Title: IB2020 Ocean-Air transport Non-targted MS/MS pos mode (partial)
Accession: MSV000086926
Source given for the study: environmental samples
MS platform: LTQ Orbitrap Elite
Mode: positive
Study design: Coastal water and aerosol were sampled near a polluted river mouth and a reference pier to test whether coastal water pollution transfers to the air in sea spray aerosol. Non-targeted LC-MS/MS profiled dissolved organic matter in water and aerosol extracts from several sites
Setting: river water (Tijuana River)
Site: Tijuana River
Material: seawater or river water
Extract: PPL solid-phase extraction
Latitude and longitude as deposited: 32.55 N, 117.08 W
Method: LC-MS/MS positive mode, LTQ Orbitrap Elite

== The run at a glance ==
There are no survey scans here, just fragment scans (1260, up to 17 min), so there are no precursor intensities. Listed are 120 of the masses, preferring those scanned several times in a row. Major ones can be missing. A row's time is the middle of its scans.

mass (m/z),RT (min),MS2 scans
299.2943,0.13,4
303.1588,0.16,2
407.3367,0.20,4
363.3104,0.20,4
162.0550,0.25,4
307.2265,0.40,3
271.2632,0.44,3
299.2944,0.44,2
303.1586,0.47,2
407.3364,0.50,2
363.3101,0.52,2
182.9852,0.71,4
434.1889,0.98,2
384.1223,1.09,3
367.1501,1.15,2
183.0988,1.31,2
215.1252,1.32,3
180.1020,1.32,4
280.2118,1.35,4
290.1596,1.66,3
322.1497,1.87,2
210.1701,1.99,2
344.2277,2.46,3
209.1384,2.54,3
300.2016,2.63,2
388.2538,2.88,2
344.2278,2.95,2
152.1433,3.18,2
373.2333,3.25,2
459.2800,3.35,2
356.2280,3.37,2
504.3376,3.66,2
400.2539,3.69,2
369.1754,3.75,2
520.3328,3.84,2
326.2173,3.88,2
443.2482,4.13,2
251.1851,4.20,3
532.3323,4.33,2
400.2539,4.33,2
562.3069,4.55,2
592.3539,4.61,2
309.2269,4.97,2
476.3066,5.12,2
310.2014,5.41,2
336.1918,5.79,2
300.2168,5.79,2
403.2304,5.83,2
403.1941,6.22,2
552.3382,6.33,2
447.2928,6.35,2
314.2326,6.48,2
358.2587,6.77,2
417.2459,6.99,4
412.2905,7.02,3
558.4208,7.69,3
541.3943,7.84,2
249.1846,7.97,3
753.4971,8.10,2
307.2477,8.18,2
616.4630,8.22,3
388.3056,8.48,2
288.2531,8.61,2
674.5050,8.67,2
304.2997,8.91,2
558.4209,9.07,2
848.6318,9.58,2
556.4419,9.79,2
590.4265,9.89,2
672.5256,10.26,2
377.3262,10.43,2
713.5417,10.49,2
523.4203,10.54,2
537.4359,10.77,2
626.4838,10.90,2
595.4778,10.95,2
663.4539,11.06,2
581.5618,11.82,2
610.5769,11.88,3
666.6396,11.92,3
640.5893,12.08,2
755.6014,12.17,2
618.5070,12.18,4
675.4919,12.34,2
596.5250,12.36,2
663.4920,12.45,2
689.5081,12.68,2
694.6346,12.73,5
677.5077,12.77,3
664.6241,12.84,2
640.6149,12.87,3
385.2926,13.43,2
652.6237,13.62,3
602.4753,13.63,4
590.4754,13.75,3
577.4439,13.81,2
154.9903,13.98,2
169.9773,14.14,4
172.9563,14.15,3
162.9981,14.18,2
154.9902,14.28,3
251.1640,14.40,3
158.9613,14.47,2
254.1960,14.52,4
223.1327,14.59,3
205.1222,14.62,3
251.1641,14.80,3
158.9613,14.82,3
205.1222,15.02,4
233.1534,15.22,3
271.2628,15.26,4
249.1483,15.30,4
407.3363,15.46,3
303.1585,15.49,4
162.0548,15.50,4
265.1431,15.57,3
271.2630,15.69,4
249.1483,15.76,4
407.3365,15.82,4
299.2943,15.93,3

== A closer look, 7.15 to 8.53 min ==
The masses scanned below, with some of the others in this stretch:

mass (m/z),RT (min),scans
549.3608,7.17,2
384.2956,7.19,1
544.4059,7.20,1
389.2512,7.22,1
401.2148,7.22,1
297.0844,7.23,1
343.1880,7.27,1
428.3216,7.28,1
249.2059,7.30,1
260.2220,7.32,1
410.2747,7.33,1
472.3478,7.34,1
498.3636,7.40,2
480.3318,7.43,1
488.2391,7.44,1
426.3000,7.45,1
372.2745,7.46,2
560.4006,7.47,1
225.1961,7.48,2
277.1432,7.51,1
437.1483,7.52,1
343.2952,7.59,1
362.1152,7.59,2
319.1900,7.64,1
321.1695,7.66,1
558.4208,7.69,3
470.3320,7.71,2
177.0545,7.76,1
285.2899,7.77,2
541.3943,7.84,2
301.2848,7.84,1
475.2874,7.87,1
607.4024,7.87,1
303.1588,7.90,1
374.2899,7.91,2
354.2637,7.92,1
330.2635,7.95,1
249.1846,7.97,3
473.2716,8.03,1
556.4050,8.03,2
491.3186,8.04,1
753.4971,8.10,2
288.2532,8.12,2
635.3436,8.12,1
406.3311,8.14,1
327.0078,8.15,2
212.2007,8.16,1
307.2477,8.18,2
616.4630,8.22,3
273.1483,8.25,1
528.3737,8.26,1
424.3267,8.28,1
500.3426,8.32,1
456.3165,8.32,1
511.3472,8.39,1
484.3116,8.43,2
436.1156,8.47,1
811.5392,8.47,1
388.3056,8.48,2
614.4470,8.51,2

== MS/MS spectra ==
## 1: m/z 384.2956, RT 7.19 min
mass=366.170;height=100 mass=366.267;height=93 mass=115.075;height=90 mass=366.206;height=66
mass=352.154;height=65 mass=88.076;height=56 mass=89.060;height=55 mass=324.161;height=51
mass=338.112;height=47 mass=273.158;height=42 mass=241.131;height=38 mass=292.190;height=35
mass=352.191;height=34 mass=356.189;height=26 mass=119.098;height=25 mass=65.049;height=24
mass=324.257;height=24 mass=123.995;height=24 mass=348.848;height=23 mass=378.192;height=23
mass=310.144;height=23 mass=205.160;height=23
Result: Ion formula C18H42NO7+; adduct and structure open. This scan alone may not settle the call.

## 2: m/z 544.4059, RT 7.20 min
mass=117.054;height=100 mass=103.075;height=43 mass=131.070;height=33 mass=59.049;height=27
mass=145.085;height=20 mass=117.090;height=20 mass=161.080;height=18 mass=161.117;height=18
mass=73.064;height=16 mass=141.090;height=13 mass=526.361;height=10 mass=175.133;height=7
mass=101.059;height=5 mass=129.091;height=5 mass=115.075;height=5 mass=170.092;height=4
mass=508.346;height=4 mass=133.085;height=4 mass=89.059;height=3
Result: Likely formula C26H54O10 ([M+NH4]+, ion C26H58NO10+).
Fragment ions: 175.133 = C9H19O3+; 161.117 = C8H17O3+; 161.080 = C7H13O4+; 145.085 = C7H13O3+; 141.090 = C8H13O2+; 131.070 = C6H11O3+; 129.091 = C7H13O2+; 117.090 = C6H13O2+; 117.054 = C5H9O3+; 115.075 = C6H11O2+; 103.075 = C5H11O2+; 101.059 = C5H9O2+; 73.064 = C4H9O+; 59.049 = C3H7O+

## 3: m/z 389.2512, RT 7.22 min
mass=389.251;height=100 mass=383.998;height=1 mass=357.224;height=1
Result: Ion formula C18H38NaO7+; adduct and structure open. This ion alone may not settle the call.

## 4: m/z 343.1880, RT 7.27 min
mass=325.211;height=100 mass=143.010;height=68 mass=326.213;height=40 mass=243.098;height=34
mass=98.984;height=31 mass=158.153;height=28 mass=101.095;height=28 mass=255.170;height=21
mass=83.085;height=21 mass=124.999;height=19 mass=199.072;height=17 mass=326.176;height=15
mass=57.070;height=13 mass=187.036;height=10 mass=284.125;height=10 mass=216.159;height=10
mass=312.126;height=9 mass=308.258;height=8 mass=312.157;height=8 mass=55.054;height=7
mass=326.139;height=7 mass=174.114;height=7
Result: Ion formula C14H32O7P+; adduct and structure open. Class: Organic phosphoric acids and derivatives.
Fragment ions: 255.170 = C11H28O4P+ (loss of C3H4O3); 243.098 = C8H20O6P+; 199.072 = C6H16O5P+; 187.036 = C4H12O6P+; 143.010 = C2H8O5P+; 124.999 = C2H6O4P+; 101.095 = C6H13O+; 98.984 = H4O4P+; 83.085 = C6H11+; 57.070 = C4H9+; 55.054 = C4H7+

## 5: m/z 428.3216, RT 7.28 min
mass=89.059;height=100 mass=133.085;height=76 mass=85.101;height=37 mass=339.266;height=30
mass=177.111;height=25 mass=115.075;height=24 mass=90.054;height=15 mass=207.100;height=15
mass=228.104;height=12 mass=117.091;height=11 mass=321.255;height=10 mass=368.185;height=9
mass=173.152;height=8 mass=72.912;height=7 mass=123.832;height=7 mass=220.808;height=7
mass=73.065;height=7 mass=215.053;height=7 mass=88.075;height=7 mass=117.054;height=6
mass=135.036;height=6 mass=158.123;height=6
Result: Tentative composition C20H46NO8+. Class: Organooxygen compounds.
Fragment ions: 207.100 = C12H15O3+; 177.111 = C8H17O4+; 173.152 = C10H21O2+; 133.085 = C6H13O3+; 117.091 = C6H13O2+; 117.054 = C5H9O3+; 115.075 = C6H11O2+; 89.059 = C4H9O2+; 85.101 = C6H13+; 73.065 = C4H9O+
Candidates for C20H42O8 [M+NH4]+, with the chance of each: 0.10 CCCCCCOCCOCCOCCOCCOCCOCCOCCO; 0.90 other

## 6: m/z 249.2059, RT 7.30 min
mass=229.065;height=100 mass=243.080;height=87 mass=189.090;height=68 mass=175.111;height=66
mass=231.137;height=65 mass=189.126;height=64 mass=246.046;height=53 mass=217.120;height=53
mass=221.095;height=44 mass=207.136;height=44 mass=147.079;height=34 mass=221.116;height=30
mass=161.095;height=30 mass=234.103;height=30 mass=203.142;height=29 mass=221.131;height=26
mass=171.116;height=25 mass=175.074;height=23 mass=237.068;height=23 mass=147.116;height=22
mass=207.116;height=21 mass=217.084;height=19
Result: Tentative composition C13H29O4+. This spectrum alone may not be enough to confirm it.

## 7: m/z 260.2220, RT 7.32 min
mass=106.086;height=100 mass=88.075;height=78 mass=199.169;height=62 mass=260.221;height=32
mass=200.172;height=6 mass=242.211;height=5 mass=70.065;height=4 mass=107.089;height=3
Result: [M+H]+ of C14H29NO3, probably N,N-bis(2-hydroxyethyl)decanamide, CCCCCCCCCC(=O)N(CCO)CCO.
Fragment ions: 260.221 = C14H30NO3+ precursor; 242.211 = C14H28NO2+ (loss of H2O); 199.169 = C12H23O2+ (loss of C2H7NO); 106.086 = C4H12NO2+ (piece *N(CCO)CCO); 88.075 = C4H10NO+
Candidates for C14H29NO3 [M+H]+, with the chance of each: 0.77 N,N-bis(2-hydroxyethyl)decanamide, CCCCCCCCCC(=O)N(CCO)CCO; 0.23 other

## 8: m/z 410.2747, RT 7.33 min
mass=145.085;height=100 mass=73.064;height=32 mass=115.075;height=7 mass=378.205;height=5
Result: Tentative formulas, best first: C19H40NO8+ 0.76. If right, neutral C19H36O8, [M+NH4]+. If C19H40NO8+: assigned product ions: 145.085 C7H13O3+, 115.075 C6H11O2+, 73.064 C4H9O+.

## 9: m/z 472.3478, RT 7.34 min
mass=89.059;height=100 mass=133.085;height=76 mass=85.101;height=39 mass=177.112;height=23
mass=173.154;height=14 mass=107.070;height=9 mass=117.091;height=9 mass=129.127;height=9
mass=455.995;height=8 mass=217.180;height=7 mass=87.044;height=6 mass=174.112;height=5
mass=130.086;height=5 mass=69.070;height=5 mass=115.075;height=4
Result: [M+NH4]+ of C22H46O9; best candidate, uncertain: CCCCCCOCCOCCOCCOCCOCCOCCOCCOCCO. Class: Organooxygen compounds.
Fragment ions: 177.112 = C8H17O4+; 174.112 = C8H16NO3+; 133.085 = C6H13O3+; 129.127 = C8H17O+; 117.091 = C6H13O2+; 115.075 = C6H11O2+; 107.070 = C4H11O3+; 89.059 = C4H9O2+; 87.044 = C4H7O2+; 85.101 = C6H13+; 69.070 = C5H9+
Candidates for C22H46O9 [M+NH4]+, with the chance of each: 0.59 CCCCCCOCCOCCOCCOCCOCCOCCOCCOCCO; 0.08 CCC(C)CCOCCOCCOCCOCCOCCOCCOCCOCCO; 0.33 other

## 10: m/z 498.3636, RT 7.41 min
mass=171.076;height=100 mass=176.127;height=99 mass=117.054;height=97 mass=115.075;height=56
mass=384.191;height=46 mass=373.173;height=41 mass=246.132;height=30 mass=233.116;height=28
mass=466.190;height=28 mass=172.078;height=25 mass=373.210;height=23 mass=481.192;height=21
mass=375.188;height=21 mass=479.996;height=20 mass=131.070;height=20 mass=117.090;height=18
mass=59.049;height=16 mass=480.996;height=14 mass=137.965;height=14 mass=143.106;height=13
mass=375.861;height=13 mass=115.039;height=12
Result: Tentative composition C24H52NO9+. This scan alone may not settle the call.

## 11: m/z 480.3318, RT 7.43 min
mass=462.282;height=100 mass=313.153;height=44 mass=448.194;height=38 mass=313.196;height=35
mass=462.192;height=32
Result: Tentative composition C27H46NO6+. This scan alone may not settle the call.

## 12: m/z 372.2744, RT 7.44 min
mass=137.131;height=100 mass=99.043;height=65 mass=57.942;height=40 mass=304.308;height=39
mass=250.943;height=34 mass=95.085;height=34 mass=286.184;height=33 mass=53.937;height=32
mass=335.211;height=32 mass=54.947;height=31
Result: Tentative composition C20H38NO5+.

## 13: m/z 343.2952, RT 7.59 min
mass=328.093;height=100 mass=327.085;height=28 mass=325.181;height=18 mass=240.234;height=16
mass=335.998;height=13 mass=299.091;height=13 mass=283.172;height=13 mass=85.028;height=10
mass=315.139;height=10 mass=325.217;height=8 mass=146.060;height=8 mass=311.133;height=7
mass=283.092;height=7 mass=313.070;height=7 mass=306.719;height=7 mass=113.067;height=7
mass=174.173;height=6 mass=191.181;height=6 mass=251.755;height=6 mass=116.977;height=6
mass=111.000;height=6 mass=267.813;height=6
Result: Tentative composition C19H39N2O3+.

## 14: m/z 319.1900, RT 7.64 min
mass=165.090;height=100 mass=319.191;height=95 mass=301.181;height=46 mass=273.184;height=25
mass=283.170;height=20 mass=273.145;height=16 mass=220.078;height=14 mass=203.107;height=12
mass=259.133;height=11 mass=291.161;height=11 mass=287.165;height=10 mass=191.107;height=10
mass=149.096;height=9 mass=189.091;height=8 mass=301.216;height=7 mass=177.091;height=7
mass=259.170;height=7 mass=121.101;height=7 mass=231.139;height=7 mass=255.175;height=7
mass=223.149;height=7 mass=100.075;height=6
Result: Ion formula C19H27O4+; adduct and structure open.

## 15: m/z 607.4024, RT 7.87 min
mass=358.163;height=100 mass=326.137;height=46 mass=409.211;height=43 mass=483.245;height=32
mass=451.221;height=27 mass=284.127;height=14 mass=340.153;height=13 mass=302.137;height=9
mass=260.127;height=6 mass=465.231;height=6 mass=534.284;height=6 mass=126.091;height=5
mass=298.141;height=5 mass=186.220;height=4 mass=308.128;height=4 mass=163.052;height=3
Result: Ion formula C29H60NaO11+; adduct and structure open. This ion alone may not settle the call.

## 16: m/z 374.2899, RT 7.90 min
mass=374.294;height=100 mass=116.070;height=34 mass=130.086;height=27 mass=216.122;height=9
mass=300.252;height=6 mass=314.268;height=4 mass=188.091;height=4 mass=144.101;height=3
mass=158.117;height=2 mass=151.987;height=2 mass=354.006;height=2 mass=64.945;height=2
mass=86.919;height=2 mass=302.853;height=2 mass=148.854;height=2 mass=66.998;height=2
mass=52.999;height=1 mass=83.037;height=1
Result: Tentative formulas, best first: C20H40NO5+ 0.85. If C20H40NO5+: peaks explained: 300.252 C17H34NO3+, 216.122 C10H18NO4+, 188.091 C8H14NO4+, 158.117 C8H16NO2+, 144.101 C7H14NO2+, 130.086 C6H12NO2+, 116.070 C5H10NO2+.

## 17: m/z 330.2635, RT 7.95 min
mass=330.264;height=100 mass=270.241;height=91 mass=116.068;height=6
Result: Likely formula C18H35NO4 ([M+H]+, ion C18H36NO4+).
Fragment ions: 330.264 = C18H36NO4+ precursor; 270.241 = C16H32NO2+ (loss of C2H4O2)
Candidates for C18H35NO4 [M+H]+, with the chance of each: 0.15 3-[2-carboxyethyl(dodecyl)amino]propanoic acid, CCCCCCCCCCCCN(CCC(=O)O)CCC(=O)O; 0.85 other

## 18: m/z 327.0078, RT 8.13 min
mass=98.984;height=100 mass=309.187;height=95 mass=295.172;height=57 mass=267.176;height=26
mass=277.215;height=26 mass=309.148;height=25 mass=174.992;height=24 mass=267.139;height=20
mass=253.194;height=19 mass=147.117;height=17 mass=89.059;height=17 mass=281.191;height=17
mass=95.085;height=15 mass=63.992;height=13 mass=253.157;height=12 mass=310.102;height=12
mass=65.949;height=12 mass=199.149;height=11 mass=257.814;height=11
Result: Ion formula C9H19Cl3O4P+; adduct and structure open. This scan alone may not settle the call.

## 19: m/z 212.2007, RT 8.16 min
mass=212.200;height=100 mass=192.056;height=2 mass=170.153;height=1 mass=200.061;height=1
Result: Tentative composition C13H26NO+.

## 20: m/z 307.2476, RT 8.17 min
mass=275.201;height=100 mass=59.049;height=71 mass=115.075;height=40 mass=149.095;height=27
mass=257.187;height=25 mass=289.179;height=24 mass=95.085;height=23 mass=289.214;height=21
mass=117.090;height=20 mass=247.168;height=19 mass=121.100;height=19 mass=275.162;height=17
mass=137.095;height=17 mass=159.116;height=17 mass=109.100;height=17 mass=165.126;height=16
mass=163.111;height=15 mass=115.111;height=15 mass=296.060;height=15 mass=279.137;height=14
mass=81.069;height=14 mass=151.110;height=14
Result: Likely formula C16H34O5 ([M+H]+, ion C16H35O5+). Class: Organooxygen compounds.
Fragment ions: 165.126 = C11H17O+; 163.111 = C11H15O+; 159.116 = C12H15+; 151.110 = C10H15O+; 149.095 = C10H13O+; 137.095 = C9H13O+; 121.100 = C9H13+; 117.090 = C6H13O2+; 115.111 = C7H15O+; 115.075 = C6H11O2+; 109.100 = C8H13+; 95.085 = C7H11+; 81.069 = C6H9+; 59.049 = C3H7O+
Candidates for C16H34O5 [M+H]+, with the chance of each: 0.21 CCCCOCC(C)OCC(C)OCC(C)OCC(C)O; 0.06 3-[3-[3-(3-butoxypropoxy)propoxy]propoxy]propan-1-ol, CCCCOCCCOCCCOCCCOCCCO; 0.04 2-[2-[2-(2-butoxypropoxy)propoxy]propoxy]propan-1-ol, CCCCOC(C)COC(C)COC(C)COC(C)CO; 0.03 2-[2-[2-(2-butan-2-yloxypropoxy)propoxy]propoxy]propan-1-ol, CCC(C)OC(C)COC(C)COC(C)COC(C)CO; 0.66 other

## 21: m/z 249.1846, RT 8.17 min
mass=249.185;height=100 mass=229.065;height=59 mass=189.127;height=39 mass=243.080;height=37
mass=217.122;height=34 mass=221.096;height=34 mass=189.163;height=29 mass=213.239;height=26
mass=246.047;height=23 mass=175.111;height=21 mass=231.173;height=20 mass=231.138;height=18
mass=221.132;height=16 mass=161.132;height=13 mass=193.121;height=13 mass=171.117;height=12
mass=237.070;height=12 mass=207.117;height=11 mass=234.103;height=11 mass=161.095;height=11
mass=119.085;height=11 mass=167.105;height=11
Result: Tentative composition C16H25O2+.

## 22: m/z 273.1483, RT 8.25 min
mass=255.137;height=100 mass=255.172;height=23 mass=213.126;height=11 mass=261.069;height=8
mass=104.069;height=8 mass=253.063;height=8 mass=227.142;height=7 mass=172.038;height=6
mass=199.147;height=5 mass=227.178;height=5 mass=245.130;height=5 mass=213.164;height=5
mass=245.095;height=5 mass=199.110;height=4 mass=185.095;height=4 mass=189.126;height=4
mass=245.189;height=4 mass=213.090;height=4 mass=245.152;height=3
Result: Mass differences fit H2O to 255.137, C2H4O2 to 213.126. Tentative formulas, best first: C17H21O3+ 0.92. If C17H21O3+: assigned product ions: 255.137 C17H19O2+, 227.142 C16H19O+, 213.126 C15H17O+, 199.147 C15H19+, 189.126 C13H17O+, 185.095 C13H13O+.

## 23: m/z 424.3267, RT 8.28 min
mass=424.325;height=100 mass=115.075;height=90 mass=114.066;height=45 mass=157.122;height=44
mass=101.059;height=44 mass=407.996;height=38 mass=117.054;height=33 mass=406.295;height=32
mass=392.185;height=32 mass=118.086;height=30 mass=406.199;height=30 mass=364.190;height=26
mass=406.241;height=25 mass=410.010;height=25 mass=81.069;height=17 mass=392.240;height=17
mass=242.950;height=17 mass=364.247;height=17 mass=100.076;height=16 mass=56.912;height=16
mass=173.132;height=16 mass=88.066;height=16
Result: Ion formula C21H46NO7+; adduct and structure open. This scan alone may not settle the call.

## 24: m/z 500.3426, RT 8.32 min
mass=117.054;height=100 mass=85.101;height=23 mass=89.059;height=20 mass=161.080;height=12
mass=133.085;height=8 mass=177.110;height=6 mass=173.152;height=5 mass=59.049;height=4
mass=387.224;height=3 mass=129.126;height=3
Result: [M+NH4]+ of C23H46O10; best candidate, uncertain: CCCCCCOCCOCCOCCOCCOCCOCCOCCOCC(=O)OC. Class: Carboxylic acids and derivatives.
Fragment ions: 177.110 = C8H17O4+; 173.152 = C10H21O2+; 161.080 = C7H13O4+; 133.085 = C6H13O3+; 117.054 = C5H9O3+; 89.059 = C4H9O2+; 85.101 = C6H13+; 59.049 = C3H7O+
Candidates for C23H46O10 [M+NH4]+, with the chance of each: 0.63 CCCCCCOCCOCCOCCOCCOCCOCCOCCOCC(=O)OC; 0.05 CCCCCCOCCOCCOCCOCCOCCOCCOCCOCCC(=O)O; 0.32 other

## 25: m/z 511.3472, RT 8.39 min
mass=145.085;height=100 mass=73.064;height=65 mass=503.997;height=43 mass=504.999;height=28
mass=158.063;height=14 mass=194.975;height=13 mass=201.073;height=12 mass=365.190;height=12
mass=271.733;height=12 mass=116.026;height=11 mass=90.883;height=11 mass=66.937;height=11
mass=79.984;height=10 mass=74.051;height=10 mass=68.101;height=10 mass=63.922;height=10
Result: Tentative composition C25H51O10+. This ion alone may not settle the call.

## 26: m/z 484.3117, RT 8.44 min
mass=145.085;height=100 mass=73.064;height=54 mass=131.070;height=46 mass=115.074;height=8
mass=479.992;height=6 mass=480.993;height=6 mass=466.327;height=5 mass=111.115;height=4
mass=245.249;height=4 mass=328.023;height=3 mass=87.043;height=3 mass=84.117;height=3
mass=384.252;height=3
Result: Likely formula C22H42O10 ([M+NH4]+, ion C22H46NO10+).
Fragment ions: 145.085 = C7H13O3+; 131.070 = C6H11O3+; 115.074 = C6H11O2+; 73.064 = C4H9O+

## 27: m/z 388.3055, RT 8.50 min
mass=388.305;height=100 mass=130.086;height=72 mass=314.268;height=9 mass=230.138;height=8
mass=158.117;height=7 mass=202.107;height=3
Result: Tentative composition C21H42NO5+.
Fragment ions: 388.305 = C21H42NO5+ precursor; 314.268 = C18H36NO3+ (loss of C3H6O2); 230.138 = C11H20NO4+; 202.107 = C9H16NO4+; 158.117 = C8H16NO2+; 130.086 = C6H12NO2+

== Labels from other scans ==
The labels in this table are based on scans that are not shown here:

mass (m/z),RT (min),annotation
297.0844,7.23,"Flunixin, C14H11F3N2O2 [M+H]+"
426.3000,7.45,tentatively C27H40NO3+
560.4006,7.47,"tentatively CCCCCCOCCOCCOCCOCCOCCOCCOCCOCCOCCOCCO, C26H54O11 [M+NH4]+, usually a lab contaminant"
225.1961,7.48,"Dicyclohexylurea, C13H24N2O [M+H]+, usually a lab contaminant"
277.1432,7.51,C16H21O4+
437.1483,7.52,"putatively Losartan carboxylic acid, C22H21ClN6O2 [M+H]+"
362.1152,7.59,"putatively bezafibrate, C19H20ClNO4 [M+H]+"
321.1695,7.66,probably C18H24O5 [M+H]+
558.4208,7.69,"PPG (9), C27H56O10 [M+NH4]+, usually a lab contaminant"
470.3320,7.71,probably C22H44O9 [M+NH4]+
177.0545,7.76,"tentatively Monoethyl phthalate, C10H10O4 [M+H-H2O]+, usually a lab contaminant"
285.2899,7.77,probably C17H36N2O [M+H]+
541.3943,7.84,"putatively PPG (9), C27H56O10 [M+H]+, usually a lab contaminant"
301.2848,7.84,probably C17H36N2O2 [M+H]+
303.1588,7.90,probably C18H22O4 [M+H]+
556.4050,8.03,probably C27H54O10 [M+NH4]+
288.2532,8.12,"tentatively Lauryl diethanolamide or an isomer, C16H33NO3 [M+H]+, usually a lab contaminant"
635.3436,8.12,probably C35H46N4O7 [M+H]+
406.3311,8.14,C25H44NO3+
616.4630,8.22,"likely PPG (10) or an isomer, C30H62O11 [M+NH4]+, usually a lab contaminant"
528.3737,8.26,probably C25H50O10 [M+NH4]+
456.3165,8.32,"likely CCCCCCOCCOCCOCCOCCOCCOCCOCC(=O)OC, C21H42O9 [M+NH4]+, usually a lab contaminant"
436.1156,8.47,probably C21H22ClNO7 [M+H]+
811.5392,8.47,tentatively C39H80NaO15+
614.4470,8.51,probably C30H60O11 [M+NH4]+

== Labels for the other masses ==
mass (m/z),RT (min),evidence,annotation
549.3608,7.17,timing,probably [M+Na]+ of the molecule that gives 544.4059 (C26H54O10)
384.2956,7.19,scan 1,probably C18H42NO7+
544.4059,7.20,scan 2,probably C26H54O10 [M+NH4]+
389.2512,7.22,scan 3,probably C18H38NaO7+
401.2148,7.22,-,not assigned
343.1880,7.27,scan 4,C14H32O7P+
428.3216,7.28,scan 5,tentatively C20H46NO8+
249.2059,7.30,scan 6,tentatively C13H29O4+
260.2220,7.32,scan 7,"likely N,N-bis(2-hydroxyethyl)decanamide, C14H29NO3 [M+H]+, usually a lab contaminant"
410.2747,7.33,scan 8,not assigned
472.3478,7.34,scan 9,"tentatively CCCCCCOCCOCCOCCOCCOCCOCCOCCOCCO, C22H46O9 [M+NH4]+, usually a lab contaminant"
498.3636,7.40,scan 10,tentatively C24H52NO9+
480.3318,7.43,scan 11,tentatively C27H46NO6+
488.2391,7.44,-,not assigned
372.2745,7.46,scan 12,tentatively C20H38NO5+
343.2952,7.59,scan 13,tentatively C19H39N2O3+
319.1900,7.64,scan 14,probably C19H27O4+
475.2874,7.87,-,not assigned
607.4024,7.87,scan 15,probably C29H60NaO11+
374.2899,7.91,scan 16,not assigned
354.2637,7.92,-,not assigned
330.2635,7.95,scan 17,probably C18H35NO4 [M+H]+
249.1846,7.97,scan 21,tentatively C16H25O2+
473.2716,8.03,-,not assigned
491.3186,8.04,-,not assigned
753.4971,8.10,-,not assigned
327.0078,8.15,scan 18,probably C9H19Cl3O4P+
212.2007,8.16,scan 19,tentatively C13H26NO+
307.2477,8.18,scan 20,probably C16H34O5 [M+H]+
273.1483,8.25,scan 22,not assigned
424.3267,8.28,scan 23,probably C21H46NO7+
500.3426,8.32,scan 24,"tentatively CCCCCCOCCOCCOCCOCCOCCOCCOCCOCC(=O)OC, C23H46O10 [M+NH4]+, usually a lab contaminant"
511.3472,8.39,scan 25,tentatively C25H51O10+
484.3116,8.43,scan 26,probably C22H42O10 [M+NH4]+
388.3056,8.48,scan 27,tentatively C21H42NO5+

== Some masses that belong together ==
- At 7.20 min, 2 masses probably come from one molecule, C26H54O10: 544.4059 [M+NH4]+ and 549.3608 [M+Na]+.